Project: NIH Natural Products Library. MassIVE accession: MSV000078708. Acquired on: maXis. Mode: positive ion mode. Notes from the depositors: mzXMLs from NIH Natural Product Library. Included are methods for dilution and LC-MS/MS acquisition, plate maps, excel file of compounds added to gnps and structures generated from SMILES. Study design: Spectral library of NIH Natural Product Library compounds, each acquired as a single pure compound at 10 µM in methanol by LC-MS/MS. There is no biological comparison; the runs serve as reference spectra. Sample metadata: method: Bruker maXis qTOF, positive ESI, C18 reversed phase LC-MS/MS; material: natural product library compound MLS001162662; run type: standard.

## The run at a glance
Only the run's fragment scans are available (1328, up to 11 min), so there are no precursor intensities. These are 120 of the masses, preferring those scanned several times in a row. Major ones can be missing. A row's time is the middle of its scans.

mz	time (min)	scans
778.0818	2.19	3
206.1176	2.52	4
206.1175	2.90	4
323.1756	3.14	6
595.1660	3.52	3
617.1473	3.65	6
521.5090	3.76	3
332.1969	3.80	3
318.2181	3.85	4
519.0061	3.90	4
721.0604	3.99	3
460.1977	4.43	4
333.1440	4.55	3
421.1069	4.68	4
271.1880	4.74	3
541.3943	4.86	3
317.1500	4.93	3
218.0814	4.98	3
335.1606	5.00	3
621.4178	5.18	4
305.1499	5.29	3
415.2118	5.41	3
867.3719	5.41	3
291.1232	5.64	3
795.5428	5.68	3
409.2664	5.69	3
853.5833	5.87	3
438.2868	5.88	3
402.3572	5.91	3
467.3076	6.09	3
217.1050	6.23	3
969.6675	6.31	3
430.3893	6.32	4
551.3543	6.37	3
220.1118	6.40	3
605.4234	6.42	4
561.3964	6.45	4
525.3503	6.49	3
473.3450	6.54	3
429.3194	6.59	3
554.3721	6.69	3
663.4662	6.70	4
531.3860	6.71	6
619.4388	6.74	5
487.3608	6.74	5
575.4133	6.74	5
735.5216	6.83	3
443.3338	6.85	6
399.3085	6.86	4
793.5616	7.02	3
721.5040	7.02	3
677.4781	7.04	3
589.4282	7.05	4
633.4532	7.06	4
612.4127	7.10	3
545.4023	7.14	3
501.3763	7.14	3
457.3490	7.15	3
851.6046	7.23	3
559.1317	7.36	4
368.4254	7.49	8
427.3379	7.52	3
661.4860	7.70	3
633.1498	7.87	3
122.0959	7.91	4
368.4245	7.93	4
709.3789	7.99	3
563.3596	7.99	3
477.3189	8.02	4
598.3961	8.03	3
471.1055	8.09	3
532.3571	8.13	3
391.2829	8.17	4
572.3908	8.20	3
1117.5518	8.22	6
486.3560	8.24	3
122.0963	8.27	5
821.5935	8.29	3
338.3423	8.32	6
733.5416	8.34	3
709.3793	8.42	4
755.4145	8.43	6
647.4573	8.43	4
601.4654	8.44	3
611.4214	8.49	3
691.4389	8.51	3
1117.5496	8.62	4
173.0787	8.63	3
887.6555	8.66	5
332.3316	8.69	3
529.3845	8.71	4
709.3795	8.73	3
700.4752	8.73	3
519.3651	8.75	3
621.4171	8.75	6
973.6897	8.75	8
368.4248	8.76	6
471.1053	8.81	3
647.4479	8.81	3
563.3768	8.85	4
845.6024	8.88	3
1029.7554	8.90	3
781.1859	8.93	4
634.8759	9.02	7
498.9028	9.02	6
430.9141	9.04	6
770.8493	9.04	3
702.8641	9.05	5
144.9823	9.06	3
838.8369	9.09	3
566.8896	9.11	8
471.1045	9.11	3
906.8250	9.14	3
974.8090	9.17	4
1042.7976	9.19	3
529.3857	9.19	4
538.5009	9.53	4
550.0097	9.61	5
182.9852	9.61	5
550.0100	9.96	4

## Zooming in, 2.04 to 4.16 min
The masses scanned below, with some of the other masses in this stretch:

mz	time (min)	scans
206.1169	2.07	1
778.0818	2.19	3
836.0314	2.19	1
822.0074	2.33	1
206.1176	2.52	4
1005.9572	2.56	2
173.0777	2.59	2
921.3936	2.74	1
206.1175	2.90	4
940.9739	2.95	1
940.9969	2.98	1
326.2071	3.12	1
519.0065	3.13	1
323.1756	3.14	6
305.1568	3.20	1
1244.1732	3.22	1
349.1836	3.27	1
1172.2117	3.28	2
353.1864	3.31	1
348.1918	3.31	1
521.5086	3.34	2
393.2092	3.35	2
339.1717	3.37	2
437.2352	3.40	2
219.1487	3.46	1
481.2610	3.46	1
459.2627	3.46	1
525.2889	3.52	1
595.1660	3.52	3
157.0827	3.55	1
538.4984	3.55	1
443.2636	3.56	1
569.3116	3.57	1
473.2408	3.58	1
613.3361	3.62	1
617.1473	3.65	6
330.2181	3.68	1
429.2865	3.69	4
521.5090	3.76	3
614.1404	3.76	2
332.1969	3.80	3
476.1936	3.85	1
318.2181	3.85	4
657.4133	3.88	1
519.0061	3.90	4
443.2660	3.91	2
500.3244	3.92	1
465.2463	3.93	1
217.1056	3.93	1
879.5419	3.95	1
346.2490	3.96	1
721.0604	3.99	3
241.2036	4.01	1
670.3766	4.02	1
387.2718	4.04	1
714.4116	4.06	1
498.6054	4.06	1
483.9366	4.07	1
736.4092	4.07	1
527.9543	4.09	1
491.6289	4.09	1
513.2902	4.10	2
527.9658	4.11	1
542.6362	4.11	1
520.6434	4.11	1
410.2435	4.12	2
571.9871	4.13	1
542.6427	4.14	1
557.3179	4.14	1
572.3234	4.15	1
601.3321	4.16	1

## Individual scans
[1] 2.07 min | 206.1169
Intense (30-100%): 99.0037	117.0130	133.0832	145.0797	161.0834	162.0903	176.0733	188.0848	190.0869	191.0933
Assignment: The ion is C12H16NO2+. Much of the strong signal is not assigned to this ion.

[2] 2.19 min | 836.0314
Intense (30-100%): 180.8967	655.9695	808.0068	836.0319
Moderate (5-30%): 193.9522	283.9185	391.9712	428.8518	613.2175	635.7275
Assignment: Neutral losses: C2H4 to 808.0068, C6H12O6 to 655.9695. Formula: undetermined. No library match.

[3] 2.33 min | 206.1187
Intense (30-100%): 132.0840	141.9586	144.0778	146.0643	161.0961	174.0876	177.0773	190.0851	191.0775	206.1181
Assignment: C12H16NO2+; most likely C12H15NO2 as [M+H]+. No structure assigned. Much of the strong signal is not assigned to this ion.

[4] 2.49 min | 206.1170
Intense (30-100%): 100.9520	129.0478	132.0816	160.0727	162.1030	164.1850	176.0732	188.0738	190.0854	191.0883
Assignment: Tentative composition C12H16NO2+. Much of the strong signal is not assigned to this ion.

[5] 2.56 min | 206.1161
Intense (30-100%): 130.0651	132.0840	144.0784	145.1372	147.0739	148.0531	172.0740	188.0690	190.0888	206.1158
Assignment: Tentative composition C12H16NO2+. This scan alone may not settle the call. Much of the strong signal is not assigned to this ion.

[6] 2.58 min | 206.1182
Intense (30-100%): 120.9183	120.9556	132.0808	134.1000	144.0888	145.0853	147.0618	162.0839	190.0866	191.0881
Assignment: [M+H]+ of C12H15NO2, probably Dehydrosalsolidine, COc1cc2c(cc1OC)C(C)=NCC2. Much of the strong signal is not assigned to this ion.

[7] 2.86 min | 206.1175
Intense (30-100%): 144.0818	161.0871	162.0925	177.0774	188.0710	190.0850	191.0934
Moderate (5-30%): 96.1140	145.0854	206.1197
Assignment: [M+H]+ of C12H15NO2; best candidate, uncertain: Dehydrosalsolidine, COc1cc2c(cc1OC)C(C)=NCC2. Much of the strong signal is not assigned to this ion.

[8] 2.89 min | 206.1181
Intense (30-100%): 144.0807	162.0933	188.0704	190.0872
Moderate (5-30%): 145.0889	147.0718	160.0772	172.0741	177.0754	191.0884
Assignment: [M+H]+ of C12H15NO2; a weak lead is Dehydrosalsolidine, COc1cc2c(cc1OC)C(C)=NCC2 or something close to it. Much of the strong signal is not assigned to this ion.

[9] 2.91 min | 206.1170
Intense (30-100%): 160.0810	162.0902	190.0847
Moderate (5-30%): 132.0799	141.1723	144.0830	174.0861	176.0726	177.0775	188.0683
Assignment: C12H16NO2+; most likely C12H15NO2 as [M+H]+. No structure assigned. Estimated probability 0.79.
Candidates for C12H15NO2 [M+H]+, with the chance of each:
  Dehydrosalsolidine, COc1cc2c(cc1OC)C(C)=NCC2 43%
  6,7-dimethoxy-3-methyl-3,4-dihydroisoquinoline, COc1cc2c(cc1OC)CC(C)N=C2 4%
  other 53%
Peak formulas, by exact mass:
  m/z 132.0799 C9H10N+ (C3H6O2 lost)
  m/z 144.0830 C10H10N+ (C2H6O2 lost)
  m/z 162.0902 C10H12NO+ (C2H4O lost)
  m/z 176.0726 C10H10NO2+ (C2H6 lost)
  m/z 190.0847 C11H12NO2+ (CH4 lost)

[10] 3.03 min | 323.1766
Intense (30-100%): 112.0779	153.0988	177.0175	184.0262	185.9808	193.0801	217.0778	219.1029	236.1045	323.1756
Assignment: Tentative composition C20H23N2O2+. This scan alone may not settle the call. Much of the strong signal is not assigned to this ion.

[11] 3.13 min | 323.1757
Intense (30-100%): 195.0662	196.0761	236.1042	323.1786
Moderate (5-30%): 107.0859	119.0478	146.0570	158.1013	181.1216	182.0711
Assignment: C20H23N2O2+; most likely C20H22N2O2 as [M+H]+. No structure assigned.

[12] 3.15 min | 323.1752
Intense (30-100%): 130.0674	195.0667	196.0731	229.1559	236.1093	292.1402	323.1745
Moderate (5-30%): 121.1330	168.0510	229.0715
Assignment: Tentative composition C20H23N2O2+. This scan alone may not settle the call. Much of the strong signal is not assigned to this ion.

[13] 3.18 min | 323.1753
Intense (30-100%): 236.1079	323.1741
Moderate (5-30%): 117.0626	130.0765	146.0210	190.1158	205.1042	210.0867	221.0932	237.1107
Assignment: Tentative composition C20H23N2O2+. Much of the strong signal is not assigned to this ion.

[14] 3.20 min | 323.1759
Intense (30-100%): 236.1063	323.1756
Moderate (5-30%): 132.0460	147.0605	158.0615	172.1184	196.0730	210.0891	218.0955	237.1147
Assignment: [M+H]+ of C20H22N2O2; best candidate, uncertain: Gelsemine, C=CC12CN(C)C3C4COC(CC41)C1(C(=O)Nc4ccccc41)C32. Estimated probability 0.62.
Candidates for C20H22N2O2 [M+H]+, with the chance of each:
  Gelsemine, C=CC12CN(C)C3C4COC(CC41)C1(C(=O)Nc4ccccc41)C32 62%
  other 38%
Peak formulas, by exact mass:
  m/z 132.0460 C8H6NO+
  m/z 158.0615 C10H8NO+
  m/z 218.0955 C16H12N+
  m/z 236.1063 C16H14NO+ (C4H9NO lost)
  m/z 323.1756 C20H23N2O2+ precursor

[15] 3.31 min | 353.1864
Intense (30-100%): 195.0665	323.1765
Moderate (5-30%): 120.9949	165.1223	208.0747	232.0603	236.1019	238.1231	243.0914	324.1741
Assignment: Tentative composition C21H25N2O3+.

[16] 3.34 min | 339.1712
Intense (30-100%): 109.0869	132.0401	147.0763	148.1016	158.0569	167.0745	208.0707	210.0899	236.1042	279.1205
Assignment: Tentative composition C20H23N2O3+. Much of the strong signal is not assigned to this ion.

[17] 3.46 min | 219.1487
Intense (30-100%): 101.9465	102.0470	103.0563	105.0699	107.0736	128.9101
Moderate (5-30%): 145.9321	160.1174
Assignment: Tentative composition C13H19N2O+. Estimated probability 0.59.
Candidates for C13H18N2O [M+H]+, with the chance of each:
  N-(4-phenylpiperidin-4-yl)acetamide, CC(=O)NC1(c2ccccc2)CCNCC1 10%
  other 90%
Peak formulas, by exact mass:
  m/z 103.0563 C8H7+
  m/z 105.0699 C8H9+

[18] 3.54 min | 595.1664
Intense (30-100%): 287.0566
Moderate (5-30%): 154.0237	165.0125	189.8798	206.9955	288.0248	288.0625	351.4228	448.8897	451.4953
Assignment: The ion is C27H31O15+. Estimated probability 0.98.
Peak formulas, by exact mass:
  m/z 287.0566 C15H11O6+

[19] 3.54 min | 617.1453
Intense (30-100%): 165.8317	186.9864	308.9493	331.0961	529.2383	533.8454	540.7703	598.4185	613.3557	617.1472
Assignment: Tentative composition C27H30NaO15+.

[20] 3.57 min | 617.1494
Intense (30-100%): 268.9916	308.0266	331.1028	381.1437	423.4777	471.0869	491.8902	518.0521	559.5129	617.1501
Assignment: [M+Na]+ of C27H30O15; a weak lead is kaempferol-3-O-rutinoside, CC1OC(OCC2OC(Oc3c(-c4ccc(O)cc4)oc4cc(O)cc(O)c4c3=O)C(O)C(O)C2O)C(O)C(O)C1O or something close to it. Estimated probability 0.56.
Peak formulas, by exact mass:
  m/z 471.0869 C21H20NaO11+
  m/z 617.1501 C27H30NaO15+ precursor

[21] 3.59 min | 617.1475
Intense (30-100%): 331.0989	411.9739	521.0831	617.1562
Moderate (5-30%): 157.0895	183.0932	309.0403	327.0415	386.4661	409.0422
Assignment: Tentative composition C27H30NaO15+. This scan alone may not settle the call. Much of the strong signal is not assigned to this ion.

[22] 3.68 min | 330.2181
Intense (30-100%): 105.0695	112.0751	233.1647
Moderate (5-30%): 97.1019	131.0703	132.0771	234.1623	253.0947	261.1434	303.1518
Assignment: Fragments with one fitting formula: 97.1019 C7H13+. Ranked ion formulas (unconfirmed): C19H28N3O2+ 0.09. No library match.

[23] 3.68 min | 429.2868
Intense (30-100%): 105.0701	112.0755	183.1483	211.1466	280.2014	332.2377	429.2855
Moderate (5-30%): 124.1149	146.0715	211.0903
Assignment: Tentative composition C24H37N4O3+. Estimated probability 0.81.
Peak formulas, by exact mass:
  m/z 105.0701 C8H9+
  m/z 112.0755 C6H10NO+
  m/z 146.0715 C8H8N3+
  m/z 183.1483 C10H19N2O+
  m/z 280.2014 C15H26N3O2+
  m/z 332.2377 C19H30N3O2+ (C5H7NO lost)
  m/z 429.2855 C24H37N4O3+ precursor

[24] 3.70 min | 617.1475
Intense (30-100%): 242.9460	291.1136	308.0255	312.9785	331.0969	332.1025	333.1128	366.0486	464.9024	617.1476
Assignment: [M+Na]+ of C27H30O15; a weak lead is kaempferol-3-O-rutinoside, CC1OC(OCC2OC(Oc3c(-c4ccc(O)cc4)oc4cc(O)cc(O)c4c3=O)C(O)C(O)C2O)C(O)C(O)C1O or something close to it. Estimated probability 0.52.
Candidates for C27H30O15 [M+Na]+, with the chance of each:
  kaempferol-3-O-rutinoside, CC1OC(OCC2OC(Oc3c(-c4ccc(O)cc4)oc4cc(O)cc(O)c4c3=O)C(O)C(O)C2O)C(O)C(O)C1O 32%
  Kaempferol-7-O-neohesperidoside, CC1OC(OC2C(Oc3c(-c4ccc(O)cc4)oc4cc(O)cc(O)c4c3=O)OC(CO)C(O)C2O)C(O)C(O)C1O 6%
  kaempfenol-3-rham(4)-gluc, CC1OC(OC2C(CO)OC(Oc3c(-c4ccc(O)cc4)oc4cc(O)cc(O)c4c3=O)C(O)C2O)C(O)C(O)C1O 3%
  CC1OC(Oc2cc(O)c3c(=O)c(OC4OC(C(O)CO)C(O)C4O)c(-c4ccc(O)cc4)oc3c2)C(O)C(O)C1O 3%
  CC1OC(OC2C(Oc3c(-c4ccc(O)c(O)c4)oc4cccc(O)c4c3=O)OC(CO)C(O)C2O)C(O)C(O)C1O 3%
  other 53%
Peak formulas, by exact mass:
  m/z 312.9785 C9H6NaO11+
  m/z 617.1476 C27H30NaO15+ precursor

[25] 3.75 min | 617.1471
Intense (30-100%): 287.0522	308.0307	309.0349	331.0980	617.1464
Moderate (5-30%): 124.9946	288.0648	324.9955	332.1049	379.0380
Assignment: [M+Na]+ of C27H30O15; a weak lead is kaempferol-3-O-rutinoside, CC1OC(OCC2OC(Oc3c(-c4ccc(O)cc4)oc4cc(O)cc(O)c4c3=O)C(O)C(O)C2O)C(O)C(O)C1O or something close to it. Estimated probability 0.67.

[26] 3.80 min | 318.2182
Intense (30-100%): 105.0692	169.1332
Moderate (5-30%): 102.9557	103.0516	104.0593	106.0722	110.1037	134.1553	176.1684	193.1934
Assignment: Ranked ion formulas (unconfirmed): C18H28N3O2+ 0.17. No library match.

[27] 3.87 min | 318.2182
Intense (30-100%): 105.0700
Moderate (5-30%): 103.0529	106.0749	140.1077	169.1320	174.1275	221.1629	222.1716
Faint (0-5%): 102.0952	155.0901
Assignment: Ranked ion formulas (unconfirmed): C18H28N3O2+ 0.17. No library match.

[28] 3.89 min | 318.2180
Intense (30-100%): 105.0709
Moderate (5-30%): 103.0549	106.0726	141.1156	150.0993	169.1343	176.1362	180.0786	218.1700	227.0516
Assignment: Ranked ion formulas (unconfirmed): C16H33NO3P+ 0.38; C18H28N3O2+ 0.14. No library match.

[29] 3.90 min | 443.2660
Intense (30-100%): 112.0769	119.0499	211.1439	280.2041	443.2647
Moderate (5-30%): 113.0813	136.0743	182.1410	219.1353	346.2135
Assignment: C24H35N4O4+; most likely C24H34N4O4 as [M+H]+. No structure assigned. This scan alone may not settle the call. Estimated probability 0.72.
Peak formulas, by exact mass:
  m/z 112.0769 C6H10NO+
  m/z 119.0499 C8H7O+
  m/z 211.1439 C11H19N2O2+
  m/z 219.1353 C9H19N2O4+
  m/z 346.2135 C19H28N3O3+ (C5H7NO lost)
  m/z 443.2647 C24H35N4O4+ precursor

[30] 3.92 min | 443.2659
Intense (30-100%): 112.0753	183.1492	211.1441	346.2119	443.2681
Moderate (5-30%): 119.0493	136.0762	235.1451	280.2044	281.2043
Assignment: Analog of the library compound (COc1ccccc1CNC(=O)C(NC(=O)C1CCN(C(=O)C2CCCN2)CC1)C(C)C); mass difference -2.0157, -H2. So [M+H]+ of C24H34N4O4. The link is tentative.
Peak formulas, by exact mass:
  m/z 112.0753 C6H10NO+
  m/z 119.0493 C8H7O+
  m/z 136.0762 C8H10NO+
  m/z 183.1492 C10H19N2O+
  m/z 211.1441 C11H19N2O2+
  m/z 235.1451 C13H19N2O2+
  m/z 281.2043 C19H25N2+
  m/z 346.2119 C19H28N3O3+ (C5H7NO lost)
  m/z 443.2681 C24H35N4O4+ precursor

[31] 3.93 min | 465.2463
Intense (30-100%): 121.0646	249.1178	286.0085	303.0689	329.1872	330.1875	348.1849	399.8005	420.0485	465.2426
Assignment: Comes out with scan 29, and the two masses fit one molecule, C24H34N4O4, as [M+H]+ there and [M+Na]+ here. So this ion is probably C24H34N4NaO4+.

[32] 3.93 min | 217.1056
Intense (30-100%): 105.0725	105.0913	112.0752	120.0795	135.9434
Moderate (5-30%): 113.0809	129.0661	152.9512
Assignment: Fragments with one fitting formula: 113.0809 C4H9N4+, 105.0913 C5H13O2+. Formula: undetermined. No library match.

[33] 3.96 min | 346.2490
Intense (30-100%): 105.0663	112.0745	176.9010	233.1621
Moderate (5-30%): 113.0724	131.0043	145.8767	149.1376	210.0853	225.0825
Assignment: Tentative composition C20H32N3O2+. This scan alone may not settle the call. Much of the strong signal is not assigned to this ion.

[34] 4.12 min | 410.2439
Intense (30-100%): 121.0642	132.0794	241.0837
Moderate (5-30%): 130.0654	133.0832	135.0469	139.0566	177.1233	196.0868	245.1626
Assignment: [M+H]+ of C24H31N3O3; a weak lead is CCC(C)C(NC(=O)C1Cc2ccccc2CN1)C(=O)NCc1ccc(OC)cc1 or something close to it.

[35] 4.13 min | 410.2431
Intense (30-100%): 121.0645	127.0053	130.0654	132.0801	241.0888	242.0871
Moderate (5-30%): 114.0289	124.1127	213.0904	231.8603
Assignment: Likely CCC(C)C(NC(=O)C1Cc2ccccc2CN1)C(=O)NCc1ccc(OC)cc1 or a close isomer (C24H31N3O3, [M+H]+).

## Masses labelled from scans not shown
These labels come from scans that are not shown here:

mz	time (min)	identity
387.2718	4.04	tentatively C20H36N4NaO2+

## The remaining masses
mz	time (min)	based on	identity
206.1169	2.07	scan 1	probably C12H16NO2+ (the spectrum may be mixed)
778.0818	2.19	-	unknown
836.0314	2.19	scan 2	unknown
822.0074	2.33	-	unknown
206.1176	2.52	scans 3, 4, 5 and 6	likely Dehydrosalsolidine, C12H15NO2 [M+H]+ (the spectrum may be mixed)
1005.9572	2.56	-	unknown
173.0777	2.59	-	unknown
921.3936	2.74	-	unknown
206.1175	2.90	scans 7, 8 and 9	tentatively Dehydrosalsolidine, C12H15NO2 [M+H]+ (the spectrum may be mixed)
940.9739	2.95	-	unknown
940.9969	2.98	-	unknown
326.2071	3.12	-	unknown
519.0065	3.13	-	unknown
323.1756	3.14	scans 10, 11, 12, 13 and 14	tentatively Gelsemine, C20H22N2O2 [M+H]+
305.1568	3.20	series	likely a PEG-type polymer or detergent, one of a series with steps of C2H4O
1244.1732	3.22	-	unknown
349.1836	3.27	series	likely a PEG-type polymer or detergent, one of a series with steps of C2H4O
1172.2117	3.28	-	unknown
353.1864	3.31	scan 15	tentatively C21H25N2O3+
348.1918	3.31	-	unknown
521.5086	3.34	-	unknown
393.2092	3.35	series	likely a PEG-type polymer or detergent, one of a series with steps of C2H4O
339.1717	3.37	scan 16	tentatively C20H23N2O3+ (the spectrum may be mixed)
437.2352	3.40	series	likely a PEG-type polymer or detergent, one of a series with steps of C2H4O
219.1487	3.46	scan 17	tentatively C13H19N2O+
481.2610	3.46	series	likely a PEG-type polymer or detergent, one of a series with steps of C2H4O
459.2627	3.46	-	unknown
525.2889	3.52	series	likely a PEG-type polymer or detergent, one of a series with steps of C2H4O
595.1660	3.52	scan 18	C27H31O15+
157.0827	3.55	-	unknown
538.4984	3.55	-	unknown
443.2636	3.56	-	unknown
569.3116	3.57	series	likely a PEG-type polymer or detergent, one of a series with steps of C2H4O
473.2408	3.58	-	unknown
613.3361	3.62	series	likely a PEG-type polymer or detergent, one of a series with steps of C2H4O
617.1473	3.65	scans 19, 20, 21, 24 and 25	tentatively kaempferol-3-O-rutinoside or an isomer, C27H30O15 [M+Na]+
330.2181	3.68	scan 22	unknown
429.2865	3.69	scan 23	tentatively C24H37N4O3+
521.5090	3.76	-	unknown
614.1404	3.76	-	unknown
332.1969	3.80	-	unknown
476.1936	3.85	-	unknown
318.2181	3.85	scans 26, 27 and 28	unknown
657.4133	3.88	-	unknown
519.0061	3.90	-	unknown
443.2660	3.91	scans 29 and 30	probably C24H34N4O4 [M+H]+
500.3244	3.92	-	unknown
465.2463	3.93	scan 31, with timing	probably [M+Na]+ of the molecule that gives 443.2660 (C24H34N4O4)
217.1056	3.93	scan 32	unknown
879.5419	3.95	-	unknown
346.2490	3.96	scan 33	tentatively C20H32N3O2+ (the spectrum may be mixed)
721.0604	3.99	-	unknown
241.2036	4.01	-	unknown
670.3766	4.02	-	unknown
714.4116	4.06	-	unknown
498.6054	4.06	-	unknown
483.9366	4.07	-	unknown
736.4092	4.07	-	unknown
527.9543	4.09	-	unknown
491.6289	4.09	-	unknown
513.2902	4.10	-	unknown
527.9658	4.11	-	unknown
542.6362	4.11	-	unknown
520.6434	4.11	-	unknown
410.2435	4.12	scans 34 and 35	likely CCC(C)C(NC(=O)C1Cc2ccccc2CN1)C(=O)NCc1ccc(OC)cc1 or an isomer, C24H31N3O3 [M+H]+
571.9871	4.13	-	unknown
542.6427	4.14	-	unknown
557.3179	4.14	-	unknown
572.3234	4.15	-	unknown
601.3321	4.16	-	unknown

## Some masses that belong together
- At 3.91 min, 2 masses probably come from one molecule, C24H34N4O4: 443.2660 [M+H]+ and 465.2463 [M+Na]+.